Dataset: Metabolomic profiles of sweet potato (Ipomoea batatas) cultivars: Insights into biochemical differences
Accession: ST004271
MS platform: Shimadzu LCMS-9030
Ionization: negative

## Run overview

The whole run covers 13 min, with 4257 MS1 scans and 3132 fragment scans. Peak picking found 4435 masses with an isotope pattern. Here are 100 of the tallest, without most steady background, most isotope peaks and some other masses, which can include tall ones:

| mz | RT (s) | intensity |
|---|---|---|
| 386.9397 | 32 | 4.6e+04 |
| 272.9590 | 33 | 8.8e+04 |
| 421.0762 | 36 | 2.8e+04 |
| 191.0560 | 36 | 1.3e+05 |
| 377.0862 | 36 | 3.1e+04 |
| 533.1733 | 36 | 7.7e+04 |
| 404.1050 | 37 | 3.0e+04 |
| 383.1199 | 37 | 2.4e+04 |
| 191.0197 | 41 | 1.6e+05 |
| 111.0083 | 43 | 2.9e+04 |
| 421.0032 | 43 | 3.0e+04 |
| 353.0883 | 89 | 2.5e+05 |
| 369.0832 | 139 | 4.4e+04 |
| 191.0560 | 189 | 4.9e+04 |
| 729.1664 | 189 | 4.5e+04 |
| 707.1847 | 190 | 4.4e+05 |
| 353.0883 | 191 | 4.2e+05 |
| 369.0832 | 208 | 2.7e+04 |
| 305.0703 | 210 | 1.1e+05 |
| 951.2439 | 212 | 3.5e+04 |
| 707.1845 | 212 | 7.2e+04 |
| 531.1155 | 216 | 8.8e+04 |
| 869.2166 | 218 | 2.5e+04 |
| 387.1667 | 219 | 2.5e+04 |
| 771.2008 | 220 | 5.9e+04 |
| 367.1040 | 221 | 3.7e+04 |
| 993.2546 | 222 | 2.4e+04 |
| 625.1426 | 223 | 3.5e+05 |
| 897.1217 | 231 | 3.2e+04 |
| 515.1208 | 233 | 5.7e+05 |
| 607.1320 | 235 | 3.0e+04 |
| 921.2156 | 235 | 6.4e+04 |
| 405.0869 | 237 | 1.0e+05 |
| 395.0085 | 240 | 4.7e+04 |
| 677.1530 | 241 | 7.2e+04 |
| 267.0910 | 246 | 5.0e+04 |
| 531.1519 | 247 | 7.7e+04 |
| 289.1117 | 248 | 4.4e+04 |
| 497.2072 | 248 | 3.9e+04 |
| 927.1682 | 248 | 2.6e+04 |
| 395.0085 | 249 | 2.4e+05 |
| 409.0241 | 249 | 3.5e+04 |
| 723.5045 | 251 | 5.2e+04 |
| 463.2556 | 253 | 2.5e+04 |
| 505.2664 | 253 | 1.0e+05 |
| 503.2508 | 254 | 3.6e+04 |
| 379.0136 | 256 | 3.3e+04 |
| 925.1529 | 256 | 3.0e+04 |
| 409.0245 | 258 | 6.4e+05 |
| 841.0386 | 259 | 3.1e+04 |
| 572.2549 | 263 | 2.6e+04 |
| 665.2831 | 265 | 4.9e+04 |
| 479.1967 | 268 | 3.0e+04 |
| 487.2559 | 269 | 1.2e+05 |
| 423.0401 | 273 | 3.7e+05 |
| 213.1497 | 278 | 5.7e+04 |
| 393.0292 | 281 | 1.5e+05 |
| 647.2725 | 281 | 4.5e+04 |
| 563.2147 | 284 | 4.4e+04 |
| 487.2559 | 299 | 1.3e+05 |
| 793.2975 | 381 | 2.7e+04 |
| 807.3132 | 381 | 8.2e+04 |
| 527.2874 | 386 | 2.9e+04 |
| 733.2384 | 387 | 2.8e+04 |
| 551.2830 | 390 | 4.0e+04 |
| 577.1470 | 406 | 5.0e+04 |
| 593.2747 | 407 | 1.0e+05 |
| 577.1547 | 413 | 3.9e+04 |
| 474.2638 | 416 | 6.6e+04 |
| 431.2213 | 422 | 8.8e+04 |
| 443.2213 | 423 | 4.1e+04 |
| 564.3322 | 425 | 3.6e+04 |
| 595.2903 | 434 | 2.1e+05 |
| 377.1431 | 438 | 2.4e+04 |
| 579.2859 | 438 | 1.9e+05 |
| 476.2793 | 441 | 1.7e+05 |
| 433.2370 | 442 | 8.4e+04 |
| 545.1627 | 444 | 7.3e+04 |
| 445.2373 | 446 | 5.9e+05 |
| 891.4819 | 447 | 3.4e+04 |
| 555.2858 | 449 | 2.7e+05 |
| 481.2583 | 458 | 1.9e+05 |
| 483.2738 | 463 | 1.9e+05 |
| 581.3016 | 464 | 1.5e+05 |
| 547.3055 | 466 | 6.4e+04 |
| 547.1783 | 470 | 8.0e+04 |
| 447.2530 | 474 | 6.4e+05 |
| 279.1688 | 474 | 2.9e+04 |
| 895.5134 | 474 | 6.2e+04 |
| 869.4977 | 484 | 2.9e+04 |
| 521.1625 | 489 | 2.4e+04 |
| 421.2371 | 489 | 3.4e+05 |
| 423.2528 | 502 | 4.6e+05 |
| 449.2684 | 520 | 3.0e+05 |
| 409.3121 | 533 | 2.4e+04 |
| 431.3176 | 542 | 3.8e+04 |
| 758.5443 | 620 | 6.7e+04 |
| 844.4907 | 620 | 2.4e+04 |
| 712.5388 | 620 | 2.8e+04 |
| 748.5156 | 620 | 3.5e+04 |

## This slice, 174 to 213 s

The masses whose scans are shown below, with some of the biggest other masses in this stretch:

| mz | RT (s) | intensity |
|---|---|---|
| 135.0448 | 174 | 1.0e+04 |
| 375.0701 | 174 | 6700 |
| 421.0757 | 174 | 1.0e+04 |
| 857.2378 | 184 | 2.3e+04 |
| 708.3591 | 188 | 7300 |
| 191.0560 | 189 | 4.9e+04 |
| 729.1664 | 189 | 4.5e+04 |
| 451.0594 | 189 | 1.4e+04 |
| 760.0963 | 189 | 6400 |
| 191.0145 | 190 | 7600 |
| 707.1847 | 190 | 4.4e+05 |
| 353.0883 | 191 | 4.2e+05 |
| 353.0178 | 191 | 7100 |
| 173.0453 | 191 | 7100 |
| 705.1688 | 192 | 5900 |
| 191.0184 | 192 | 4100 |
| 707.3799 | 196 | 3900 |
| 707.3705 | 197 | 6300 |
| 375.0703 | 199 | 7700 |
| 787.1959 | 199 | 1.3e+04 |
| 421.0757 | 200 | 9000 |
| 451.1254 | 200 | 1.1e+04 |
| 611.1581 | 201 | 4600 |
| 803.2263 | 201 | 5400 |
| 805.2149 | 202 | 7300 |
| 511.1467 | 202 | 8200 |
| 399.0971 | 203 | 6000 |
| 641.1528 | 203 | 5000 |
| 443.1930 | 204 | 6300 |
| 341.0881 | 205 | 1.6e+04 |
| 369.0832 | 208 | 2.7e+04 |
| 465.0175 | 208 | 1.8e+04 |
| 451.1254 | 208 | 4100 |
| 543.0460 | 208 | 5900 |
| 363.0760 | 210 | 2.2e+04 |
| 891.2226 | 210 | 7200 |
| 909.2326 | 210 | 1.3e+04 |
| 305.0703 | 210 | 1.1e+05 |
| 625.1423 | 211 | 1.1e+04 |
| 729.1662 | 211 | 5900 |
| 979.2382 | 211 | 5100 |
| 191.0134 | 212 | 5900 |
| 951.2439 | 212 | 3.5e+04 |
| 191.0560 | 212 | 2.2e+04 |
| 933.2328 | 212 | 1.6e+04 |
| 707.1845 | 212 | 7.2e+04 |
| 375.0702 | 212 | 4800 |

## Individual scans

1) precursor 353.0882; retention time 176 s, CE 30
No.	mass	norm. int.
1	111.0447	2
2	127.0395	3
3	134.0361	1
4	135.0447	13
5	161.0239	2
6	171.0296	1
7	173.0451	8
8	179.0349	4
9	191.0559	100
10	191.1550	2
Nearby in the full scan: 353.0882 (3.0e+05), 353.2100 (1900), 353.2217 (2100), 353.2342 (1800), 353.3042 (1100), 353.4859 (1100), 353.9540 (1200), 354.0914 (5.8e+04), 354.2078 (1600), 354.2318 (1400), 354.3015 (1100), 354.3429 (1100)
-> C16H18O9, seen as [M-H]-. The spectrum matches Chlorogenic Acid, O=C(C=Cc1ccc(O)c(O)c1)OC1CC(O)(C(=O)O)CC(O)C1O (MSI level 2).
Peaks:
- 111.0447 = C6H7O2-
- 127.0395 = C6H7O3-
- 135.0447 = C8H7O2-
- 161.0239 = C9H5O3-
- 171.0296 = C7H7O5-
- 173.0451 = C7H9O5-
- 191.0559 = C7H11O6- quinate

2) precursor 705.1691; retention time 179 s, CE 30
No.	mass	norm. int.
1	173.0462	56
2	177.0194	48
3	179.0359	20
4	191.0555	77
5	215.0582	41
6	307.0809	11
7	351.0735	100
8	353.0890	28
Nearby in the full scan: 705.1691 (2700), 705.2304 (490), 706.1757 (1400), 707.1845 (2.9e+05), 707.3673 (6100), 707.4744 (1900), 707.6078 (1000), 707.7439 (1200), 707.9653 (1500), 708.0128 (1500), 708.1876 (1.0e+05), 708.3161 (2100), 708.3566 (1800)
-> Composition C32H33O18-; not identified further. (p = 0.98).
Peaks:
- 173.0462 = C7H9O5-
- 177.0194 = C9H5O4-
- 191.0555 = C7H11O6-
- 307.0809 = C15H15O7-
- 351.0735 = C16H15O9-
- 353.0890 = C16H17O9-

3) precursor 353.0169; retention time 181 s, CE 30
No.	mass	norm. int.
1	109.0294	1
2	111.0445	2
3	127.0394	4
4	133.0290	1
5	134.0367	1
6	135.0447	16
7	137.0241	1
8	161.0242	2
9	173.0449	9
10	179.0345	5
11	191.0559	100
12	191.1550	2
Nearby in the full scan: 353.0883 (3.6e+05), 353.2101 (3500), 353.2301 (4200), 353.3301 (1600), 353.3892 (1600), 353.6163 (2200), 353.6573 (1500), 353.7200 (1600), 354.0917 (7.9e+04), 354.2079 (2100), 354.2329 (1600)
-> Formula candidates: C15H13O6S2-, score 0.91. The first would be C15H14O6S2 as [M-H]-. Assuming C15H13O6S2-: fragments: 179.0345 C9H7O4-, 173.0449 C7H9O5-, 135.0447 C8H7O2-. The spectrum may be mixed.

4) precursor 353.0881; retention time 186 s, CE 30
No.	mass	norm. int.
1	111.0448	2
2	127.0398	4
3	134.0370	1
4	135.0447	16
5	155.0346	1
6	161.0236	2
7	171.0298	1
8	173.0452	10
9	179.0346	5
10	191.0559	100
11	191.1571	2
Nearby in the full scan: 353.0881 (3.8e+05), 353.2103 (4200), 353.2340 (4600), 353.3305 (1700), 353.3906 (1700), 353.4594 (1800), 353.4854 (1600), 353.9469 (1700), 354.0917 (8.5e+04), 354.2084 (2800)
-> Putatively Chlorogenic Acid (C16H18O9, [M-H]-): OC1C(O)CC(O)(C(=O)O)CC1OC(=O)C=Cc1ccc(O)c(O)c1.
Peaks:
- 111.0448 = C6H7O2-
- 127.0398 = C6H7O3-
- 135.0447 = C8H7O2-
- 161.0236 = C9H5O3-
- 171.0298 = C7H7O5-
- 173.0452 = C7H9O5-
- 191.0559 = C7H11O6- quinate

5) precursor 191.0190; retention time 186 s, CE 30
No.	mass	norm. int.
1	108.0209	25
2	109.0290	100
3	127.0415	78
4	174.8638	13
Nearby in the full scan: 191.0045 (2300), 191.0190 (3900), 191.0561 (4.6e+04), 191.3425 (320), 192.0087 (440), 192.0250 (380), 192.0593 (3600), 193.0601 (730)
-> Composition C6H7O7-; not identified further. A better scan would help confirm this. The spectrum may be mixed.

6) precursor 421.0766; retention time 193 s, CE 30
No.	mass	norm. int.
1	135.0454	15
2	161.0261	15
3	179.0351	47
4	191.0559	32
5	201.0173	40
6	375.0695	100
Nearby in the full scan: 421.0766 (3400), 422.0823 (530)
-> Mass differences fit CH2O2 to 375.0695. Formula candidates: C13H18N4O10P-, score 0.34; C18H12F3N4O5-, score 0.12.

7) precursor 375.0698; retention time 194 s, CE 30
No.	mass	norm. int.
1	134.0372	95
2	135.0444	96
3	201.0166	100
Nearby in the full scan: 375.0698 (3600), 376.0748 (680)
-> Likely Chlorogenic Acid, O=C(C=Cc1ccc(O)c(O)c1)OC1CC(O)(C(=O)O)CC(O)C1O (C16H18O9, [M+Na-2H]-). Another ion of the same compound would help confirm this. (p = 0.80).
Peaks:
- 134.0372 = C8H6O2-•
- 135.0444 = C8H7O2-
- 201.0166 = C9H6NaO4-

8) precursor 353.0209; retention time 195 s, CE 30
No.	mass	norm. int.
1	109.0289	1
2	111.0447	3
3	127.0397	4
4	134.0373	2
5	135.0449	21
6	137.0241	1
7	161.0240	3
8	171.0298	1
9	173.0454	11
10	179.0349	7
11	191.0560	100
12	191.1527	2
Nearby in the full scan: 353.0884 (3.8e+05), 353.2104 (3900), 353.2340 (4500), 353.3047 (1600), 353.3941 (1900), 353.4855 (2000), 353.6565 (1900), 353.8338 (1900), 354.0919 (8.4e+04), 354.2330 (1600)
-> Formula candidates: C11H15O9P2-, score 0.59. The first would be C11H16O9P2 as [M-H]-. Assuming C11H15O9P2-: fragments: 191.0560 C7H11O6-, 179.0349 C9H7O4-, 173.0454 C7H9O5-, 135.0449 C8H7O2-, 127.0397 C6H7O3-. The spectrum may be mixed.

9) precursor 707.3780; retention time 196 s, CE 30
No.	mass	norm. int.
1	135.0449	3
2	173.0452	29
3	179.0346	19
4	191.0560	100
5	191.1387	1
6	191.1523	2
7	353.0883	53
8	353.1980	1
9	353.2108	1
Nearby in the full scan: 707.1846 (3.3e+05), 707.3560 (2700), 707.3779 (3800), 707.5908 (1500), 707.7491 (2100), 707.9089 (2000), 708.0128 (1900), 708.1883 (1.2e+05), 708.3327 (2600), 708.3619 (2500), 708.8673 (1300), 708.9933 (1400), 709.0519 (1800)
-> Formula candidates: C36H55N2O12-, score 0.17; C41H55O10-, score 0.14. The spectrum may be mixed.

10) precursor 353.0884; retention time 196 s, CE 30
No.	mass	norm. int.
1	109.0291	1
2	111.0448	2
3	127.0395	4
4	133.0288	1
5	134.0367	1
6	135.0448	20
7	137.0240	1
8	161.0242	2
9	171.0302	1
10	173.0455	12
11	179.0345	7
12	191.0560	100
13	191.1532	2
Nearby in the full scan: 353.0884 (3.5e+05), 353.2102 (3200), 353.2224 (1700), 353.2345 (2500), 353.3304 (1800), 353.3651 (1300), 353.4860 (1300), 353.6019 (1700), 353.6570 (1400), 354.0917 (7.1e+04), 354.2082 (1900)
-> [M-H]- of Chlorogenic Acid (C16H18O9); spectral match. O=C(C=Cc1ccc(O)c(O)c1)OC1CC(O)(C(=O)O)CC(O)C1O.
Peaks:
- 109.0291 = C6H5O2-
- 111.0448 = C6H7O2-
- 127.0395 = C6H7O3-
- 133.0288 = C8H5O2-
- 135.0448 = C8H7O2-
- 161.0242 = C9H5O3-
- 171.0302 = C7H7O5-
- 173.0455 = C7H9O5-
- 191.0560 = C7H11O6- quinate

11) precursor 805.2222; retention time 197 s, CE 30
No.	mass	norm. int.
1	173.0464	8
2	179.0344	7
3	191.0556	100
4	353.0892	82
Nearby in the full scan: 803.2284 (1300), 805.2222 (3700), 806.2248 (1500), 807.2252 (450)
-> Tentative composition C34H43O22-. What was isolated is the M+2 isotope of that ion. (p = 0.53)

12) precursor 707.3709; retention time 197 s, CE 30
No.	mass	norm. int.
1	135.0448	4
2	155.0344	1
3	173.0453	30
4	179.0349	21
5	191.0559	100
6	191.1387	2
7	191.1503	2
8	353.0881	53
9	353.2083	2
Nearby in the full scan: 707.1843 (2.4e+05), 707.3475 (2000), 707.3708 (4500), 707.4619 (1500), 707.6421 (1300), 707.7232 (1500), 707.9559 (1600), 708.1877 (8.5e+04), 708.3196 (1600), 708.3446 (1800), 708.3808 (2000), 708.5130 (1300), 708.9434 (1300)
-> Formula candidates: C43H51N2O7-, score 0.15. The spectrum may be mixed.

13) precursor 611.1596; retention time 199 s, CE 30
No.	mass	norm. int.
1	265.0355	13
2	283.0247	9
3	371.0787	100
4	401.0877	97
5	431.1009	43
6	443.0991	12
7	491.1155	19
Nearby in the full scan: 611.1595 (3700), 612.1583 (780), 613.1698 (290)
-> Ion C27H31O16-, likely [M-H]- of C27H32O16; structure open. (p = 0.95).
Peaks:
- 265.0355 = C12H9O7-
- 371.0787 = C19H15O8-
- 401.0877 = C20H17O9-
- 443.0991 = C22H19O10-
Ranked candidates for C27H32O16 [M-H]-:
- Hydroxysafflor Yellow A, O=C1C(=C(O)C=Cc2ccc(O)cc2)C(O)=C(C2OC(CO)C(O)C(O)C2O)C(=O)C1(O)C1OC(CO)C(O)C(O)C1O (5%)
- O=C(CC(=O)c1c(O)c(C2OC(CO)C(O)C(O)C2O)c(O)c(C2OC(CO)C(O)C(O)C2O)c1O)c1ccc(O)cc1 (4%)
- O=C1CC(O)(c2ccc(O)cc2)Oc2c1c(O)c(C1OC(CO)C(O)C(O)C1O)c(O)c2C1OC(CO)C(O)C(O)C1O (4%)
- O=C1CC(c2ccc(O)c(O)c2)Oc2c1c(O)c(C1OC(CO)C(O)C(O)C1O)c(O)c2C1OC(CO)C(O)C(O)C1O (in silico) (3%)
- none of these (84%)

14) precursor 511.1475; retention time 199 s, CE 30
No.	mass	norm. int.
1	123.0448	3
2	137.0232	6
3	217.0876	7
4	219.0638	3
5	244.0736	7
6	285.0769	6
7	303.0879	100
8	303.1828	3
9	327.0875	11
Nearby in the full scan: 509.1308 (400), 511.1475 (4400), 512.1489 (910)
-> Composition C23H27O13-; not identified further. (p = 1.00).
Peaks:
- 217.0876 = C13H13O3-
- 285.0769 = C16H13O5-
- 303.0879 = C16H15O6-
- 327.0875 = C18H15O6-

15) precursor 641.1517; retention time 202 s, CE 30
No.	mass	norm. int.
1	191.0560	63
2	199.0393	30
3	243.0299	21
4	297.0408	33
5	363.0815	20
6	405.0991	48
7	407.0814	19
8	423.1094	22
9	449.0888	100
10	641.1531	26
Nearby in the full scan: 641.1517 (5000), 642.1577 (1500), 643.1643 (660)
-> Ion C31H29O15-, likely [M-H]- of C31H30O15; structure open. (p = 0.88).
Peaks:
- 191.0560 = C7H11O6-
- 199.0393 = C12H7O3-
- 243.0299 = C13H7O5-
- 297.0408 = C16H9O6-
- 405.0991 = C23H17O7-
- 407.0814 = C15H19O13-
- 423.1094 = C23H19O8-
- 449.0888 = C24H17O9-
- 641.1531 = C31H29O15- precursor

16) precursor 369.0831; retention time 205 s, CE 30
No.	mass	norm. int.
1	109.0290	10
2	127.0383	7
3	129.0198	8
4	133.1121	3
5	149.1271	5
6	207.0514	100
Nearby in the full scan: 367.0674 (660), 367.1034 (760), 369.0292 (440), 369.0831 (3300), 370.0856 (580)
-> Ion C16H17O10-, likely [M-H]- of C16H18O10; structure open. (p = 1.00).
Peaks:
- 109.0290 = C6H5O2-
- 129.0198 = C5H5O4-
- 207.0514 = C7H11O7-
Ranked candidates for C16H18O10 [M-H]-:
- O=C(C=Cc1ccc(O)c(O)c1)OC1CC(O)(C(=O)O)C(O)C(O)C1O (12%)
- O=C(C=Cc1ccc(O)c(O)c1)OC1C(O)C(O)CC(O)(C(=O)O)C1O (in silico) (6%)
- none of these (82%)

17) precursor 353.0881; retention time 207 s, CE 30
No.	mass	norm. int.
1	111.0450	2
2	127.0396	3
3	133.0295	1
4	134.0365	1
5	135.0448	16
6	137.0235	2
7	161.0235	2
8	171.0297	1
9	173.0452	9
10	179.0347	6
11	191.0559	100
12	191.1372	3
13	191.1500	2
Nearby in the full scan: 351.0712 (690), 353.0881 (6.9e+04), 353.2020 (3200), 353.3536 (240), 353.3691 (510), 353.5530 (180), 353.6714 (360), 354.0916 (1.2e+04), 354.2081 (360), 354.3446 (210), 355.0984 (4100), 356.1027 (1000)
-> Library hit: Chlorogenic Acid; C16H18O9; [M-H]-; O=C(C=Cc1ccc(O)c(O)c1)OC1CC(O)(C(=O)O)CC(O)C1O.
Peaks:
- 111.0450 = C6H7O2-
- 127.0396 = C6H7O3-
- 133.0295 = C8H5O2-
- 135.0448 = C8H7O2-
- 161.0235 = C9H5O3-
- 171.0297 = C7H7O5-
- 173.0452 = C7H9O5-
- 191.0559 = C7H11O6- quinate

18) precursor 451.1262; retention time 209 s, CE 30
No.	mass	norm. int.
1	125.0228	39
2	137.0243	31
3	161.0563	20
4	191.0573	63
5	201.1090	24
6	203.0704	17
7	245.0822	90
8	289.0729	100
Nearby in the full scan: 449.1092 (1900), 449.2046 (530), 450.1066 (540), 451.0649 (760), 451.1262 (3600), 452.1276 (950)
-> Ion C21H23O11-, likely [M-H]- of C21H24O11; structure open. A better scan would help confirm this. (p = 0.83).
Peaks:
- 137.0243 = C7H5O3-
- 203.0704 = C12H11O3-
- 245.0822 = C14H13O4-
- 289.0729 = C15H13O6-
Ranked candidates for C21H24O11 [M-H]-:
- Catechin 7-O-glucopyranoside, OCC1OC(Oc2cc(O)c3c(c2)OC(c2ccc(O)c(O)c2)C(O)C3)C(O)C(O)C1O (10%)
- OCC1OC(Oc2cc(O)c3c(c2)OC(c2cc(O)cc(O)c2)C(O)C3)C(O)C(O)C1O (6%)
- Catechin-5-O-glucoside, OCC1OC(Oc2cc(O)cc3c2CC(O)C(c2ccc(O)c(O)c2)O3)C(O)C(O)C1O (4%)
- Catechin 3'-glucoside, OCC1OC(Oc2cc(C3Oc4cc(O)cc(O)c4CC3O)ccc2O)C(O)C(O)C1O (3%)
- none of these (77%)

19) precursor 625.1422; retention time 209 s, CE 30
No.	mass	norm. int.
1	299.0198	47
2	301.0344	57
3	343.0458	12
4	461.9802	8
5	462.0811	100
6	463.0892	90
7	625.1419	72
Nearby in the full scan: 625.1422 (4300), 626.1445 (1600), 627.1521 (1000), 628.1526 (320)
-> Composition C27H29O17-; not identified further. (p = 1.00).
Peaks:
- 301.0344 = C15H9O7-
- 343.0458 = C17H11O8-
- 462.0811 = C21H18O12-•
- 463.0892 = C21H19O12-
- 625.1419 = C27H29O17- precursor

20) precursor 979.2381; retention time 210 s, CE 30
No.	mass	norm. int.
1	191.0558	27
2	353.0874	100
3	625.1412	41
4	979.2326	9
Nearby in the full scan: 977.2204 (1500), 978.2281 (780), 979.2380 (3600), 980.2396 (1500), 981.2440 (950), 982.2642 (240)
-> Tentative composition C43H47O26-. (p = 0.64).
Peaks:
- 191.0558 = C7H11O6-
- 353.0874 = C16H17O9-
- 625.1412 = C27H29O17-
- 979.2326 = C43H47O26- precursor

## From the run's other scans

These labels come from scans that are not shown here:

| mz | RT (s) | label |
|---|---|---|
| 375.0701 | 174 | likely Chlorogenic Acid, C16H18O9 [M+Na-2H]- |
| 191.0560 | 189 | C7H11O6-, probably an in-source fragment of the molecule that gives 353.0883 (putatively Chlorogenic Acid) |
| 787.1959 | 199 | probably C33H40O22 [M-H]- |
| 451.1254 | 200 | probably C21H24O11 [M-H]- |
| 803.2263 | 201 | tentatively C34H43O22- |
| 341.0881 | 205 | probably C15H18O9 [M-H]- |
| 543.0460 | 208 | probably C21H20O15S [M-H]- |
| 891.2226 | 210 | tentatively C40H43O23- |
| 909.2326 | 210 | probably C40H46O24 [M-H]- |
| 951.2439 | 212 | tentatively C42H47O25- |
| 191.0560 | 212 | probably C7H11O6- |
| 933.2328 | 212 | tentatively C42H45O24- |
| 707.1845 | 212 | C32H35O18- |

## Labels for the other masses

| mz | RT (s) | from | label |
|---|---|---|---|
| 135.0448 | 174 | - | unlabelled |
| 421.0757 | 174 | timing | probably [M-H+HCOONa]- of the molecule that gives 375.0701 (likely Chlorogenic Acid) |
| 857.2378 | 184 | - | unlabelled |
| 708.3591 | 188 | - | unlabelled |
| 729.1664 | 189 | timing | probably [2M+Na-2H]- of the molecule that gives 353.0883 (putatively Chlorogenic Acid) |
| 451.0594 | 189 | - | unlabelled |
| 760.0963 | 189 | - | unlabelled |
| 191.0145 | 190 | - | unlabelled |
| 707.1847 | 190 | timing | probably [2M-H]- of the molecule that gives 353.0883 (putatively Chlorogenic Acid) |
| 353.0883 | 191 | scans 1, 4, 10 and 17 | putatively Chlorogenic Acid, C16H18O9 [M-H]- |
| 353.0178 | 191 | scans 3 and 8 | unlabelled |
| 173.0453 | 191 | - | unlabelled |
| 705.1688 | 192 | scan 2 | C32H33O18- |
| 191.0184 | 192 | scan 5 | probably C6H7O7- (the spectrum may be mixed) |
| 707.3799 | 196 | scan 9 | unlabelled |
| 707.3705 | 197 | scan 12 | unlabelled |
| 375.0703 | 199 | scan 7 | likely Chlorogenic Acid, C16H18O9 [M+Na-2H]- |
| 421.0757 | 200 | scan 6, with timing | probably [M-H+HCOONa]- of the molecule that gives 375.0703 (likely Chlorogenic Acid) |
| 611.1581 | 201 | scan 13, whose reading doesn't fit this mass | unlabelled |
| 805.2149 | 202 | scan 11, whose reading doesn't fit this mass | unlabelled |
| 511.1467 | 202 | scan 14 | C23H27O13- |
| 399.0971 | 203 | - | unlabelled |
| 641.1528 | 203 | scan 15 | probably C31H30O15 [M-H]- |
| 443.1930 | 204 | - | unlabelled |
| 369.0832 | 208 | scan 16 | probably C16H18O10 [M-H]- |
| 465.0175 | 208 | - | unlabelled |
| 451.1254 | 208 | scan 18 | probably C21H24O11 [M-H]- |
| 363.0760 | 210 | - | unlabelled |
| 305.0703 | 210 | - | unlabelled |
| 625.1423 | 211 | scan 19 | C27H29O17- |
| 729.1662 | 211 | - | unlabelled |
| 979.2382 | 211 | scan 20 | tentatively C43H47O26- |
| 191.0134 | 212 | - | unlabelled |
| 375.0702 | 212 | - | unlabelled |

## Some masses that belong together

- At 174 s, 2 masses probably come from one molecule, likely Chlorogenic Acid (C16H18O9): 375.0701 [M+Na-2H]- and 421.0757 [M-H+HCOONa]-.
- At 191 s, 4 masses probably come from one molecule, putatively Chlorogenic Acid (C16H18O9): 353.0883 [M-H]-, 707.1847 [2M-H]-, 729.1664 [2M+Na-2H]- and 191.0560 fragment.
- At 199 s, 2 masses probably come from one molecule, likely Chlorogenic Acid (C16H18O9): 375.0703 [M+Na-2H]- and 421.0757 [M-H+HCOONa]-.